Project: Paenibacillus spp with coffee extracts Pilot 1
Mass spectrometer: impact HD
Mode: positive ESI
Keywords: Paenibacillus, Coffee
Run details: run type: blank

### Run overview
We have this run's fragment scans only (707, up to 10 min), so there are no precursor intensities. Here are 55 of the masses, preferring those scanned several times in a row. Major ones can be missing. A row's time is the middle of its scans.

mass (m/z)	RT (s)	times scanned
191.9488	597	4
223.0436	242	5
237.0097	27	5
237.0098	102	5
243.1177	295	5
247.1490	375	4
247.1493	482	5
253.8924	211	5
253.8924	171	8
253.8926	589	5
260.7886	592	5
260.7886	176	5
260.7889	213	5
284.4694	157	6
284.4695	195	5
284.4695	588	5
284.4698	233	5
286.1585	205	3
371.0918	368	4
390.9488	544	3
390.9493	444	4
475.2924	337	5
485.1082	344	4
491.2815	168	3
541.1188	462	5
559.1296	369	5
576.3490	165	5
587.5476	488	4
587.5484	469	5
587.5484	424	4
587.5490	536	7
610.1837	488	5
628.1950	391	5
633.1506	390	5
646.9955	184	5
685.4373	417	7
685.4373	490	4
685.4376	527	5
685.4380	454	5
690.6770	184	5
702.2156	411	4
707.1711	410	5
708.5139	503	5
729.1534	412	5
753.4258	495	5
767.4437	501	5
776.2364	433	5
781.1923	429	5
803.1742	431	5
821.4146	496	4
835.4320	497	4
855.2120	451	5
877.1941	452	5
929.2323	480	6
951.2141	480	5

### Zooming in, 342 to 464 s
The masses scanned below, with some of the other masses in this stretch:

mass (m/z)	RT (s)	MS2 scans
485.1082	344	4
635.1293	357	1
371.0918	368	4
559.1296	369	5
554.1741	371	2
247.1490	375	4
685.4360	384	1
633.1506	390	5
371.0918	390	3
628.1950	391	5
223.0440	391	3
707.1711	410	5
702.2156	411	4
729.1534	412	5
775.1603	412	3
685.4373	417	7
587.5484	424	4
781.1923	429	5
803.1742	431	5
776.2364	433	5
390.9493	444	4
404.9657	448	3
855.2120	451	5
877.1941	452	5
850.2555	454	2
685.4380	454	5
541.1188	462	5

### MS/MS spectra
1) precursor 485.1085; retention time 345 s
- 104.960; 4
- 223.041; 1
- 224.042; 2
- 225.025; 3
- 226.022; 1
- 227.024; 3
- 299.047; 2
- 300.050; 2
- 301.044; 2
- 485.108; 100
Likely metal adduct ion. (p = 0.58)

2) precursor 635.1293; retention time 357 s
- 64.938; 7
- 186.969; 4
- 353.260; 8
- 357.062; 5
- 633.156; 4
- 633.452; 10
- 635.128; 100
Likely inorganic or metal-containing ion. A better scan would help confirm this. (p = 0.78)

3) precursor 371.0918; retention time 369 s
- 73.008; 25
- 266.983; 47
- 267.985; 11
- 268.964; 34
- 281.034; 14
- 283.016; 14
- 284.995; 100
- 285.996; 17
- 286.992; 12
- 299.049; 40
Reads as iron adduct ion (FeC14H23N2O6+). A better scan would help confirm this. (p = 0.71)

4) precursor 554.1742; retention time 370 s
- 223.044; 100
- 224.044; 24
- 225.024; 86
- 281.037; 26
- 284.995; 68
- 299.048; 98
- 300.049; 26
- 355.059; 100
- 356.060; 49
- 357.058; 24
Not annotated.

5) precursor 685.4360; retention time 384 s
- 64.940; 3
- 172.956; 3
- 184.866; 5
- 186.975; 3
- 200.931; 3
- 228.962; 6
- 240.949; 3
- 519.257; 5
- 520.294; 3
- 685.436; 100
Tentative composition C42H63NaO4P+. Another ion of the same compound would help confirm this.

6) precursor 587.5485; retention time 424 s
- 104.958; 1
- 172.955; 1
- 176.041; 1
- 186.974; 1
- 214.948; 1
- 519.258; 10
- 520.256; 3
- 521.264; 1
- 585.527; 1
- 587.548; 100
Likely inorganic or metal-containing ion. A better scan would help confirm this. (p = 0.78)

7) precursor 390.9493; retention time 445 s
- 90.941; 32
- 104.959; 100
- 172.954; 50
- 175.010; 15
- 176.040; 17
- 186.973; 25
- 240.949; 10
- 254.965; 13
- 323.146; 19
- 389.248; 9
Likely inorganic or metal-containing ion. (p = 0.80)

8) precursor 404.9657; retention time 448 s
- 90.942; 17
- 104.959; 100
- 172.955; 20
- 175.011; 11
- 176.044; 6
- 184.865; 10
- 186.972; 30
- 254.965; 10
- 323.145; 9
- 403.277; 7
Likely inorganic or metal-containing ion. (p = 0.80)

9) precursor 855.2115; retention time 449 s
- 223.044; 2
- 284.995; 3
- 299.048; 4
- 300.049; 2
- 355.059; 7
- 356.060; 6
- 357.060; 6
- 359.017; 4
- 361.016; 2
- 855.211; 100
Tentative composition C42H40NaO18+. A better scan would help confirm this. (p = 0.86).
Peaks:
m/z 855.211 precursor
m/z 361.016 C14H10NaO10+
m/z 357.060 C18H13O8+
m/z 300.049 C12H12O9+•
m/z 223.044 C7H11O8+

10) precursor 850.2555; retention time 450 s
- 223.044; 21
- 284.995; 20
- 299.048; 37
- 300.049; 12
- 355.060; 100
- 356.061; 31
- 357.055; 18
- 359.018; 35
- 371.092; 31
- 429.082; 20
Tentative composition C42H44NO18+. Another ion of the same compound would help confirm this. (p = 0.85).
Peaks:
m/z 429.082 C21H17O10+
m/z 371.092 C23H15O5+
m/z 223.044 C7H11O8+

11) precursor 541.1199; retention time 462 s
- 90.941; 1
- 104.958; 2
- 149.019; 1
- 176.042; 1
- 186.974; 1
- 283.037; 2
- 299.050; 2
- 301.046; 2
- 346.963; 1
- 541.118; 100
Likely inorganic or metal-containing ion. A better scan would help confirm this. (p = 0.78)

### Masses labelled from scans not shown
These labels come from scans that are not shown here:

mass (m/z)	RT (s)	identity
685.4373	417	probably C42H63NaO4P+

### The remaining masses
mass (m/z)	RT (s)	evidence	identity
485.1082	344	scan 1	probably a metal adduct ion
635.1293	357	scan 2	probably an inorganic or metal-containing ion
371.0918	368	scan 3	probably an iron adduct ion
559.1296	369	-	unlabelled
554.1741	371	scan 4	unlabelled
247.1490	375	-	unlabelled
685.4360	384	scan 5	tentatively C42H63NaO4P+
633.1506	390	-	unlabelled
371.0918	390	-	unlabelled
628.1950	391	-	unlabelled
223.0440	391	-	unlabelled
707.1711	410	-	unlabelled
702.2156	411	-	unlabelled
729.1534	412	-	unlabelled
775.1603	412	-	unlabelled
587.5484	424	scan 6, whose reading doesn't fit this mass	unlabelled
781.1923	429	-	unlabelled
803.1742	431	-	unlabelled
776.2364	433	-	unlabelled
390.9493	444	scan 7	probably an inorganic or metal-containing ion
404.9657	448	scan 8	probably an inorganic or metal-containing ion
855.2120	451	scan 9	tentatively C42H40NaO18+
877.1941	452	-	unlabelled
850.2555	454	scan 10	tentatively C42H44NO18+
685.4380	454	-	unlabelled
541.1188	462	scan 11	probably an inorganic or metal-containing ion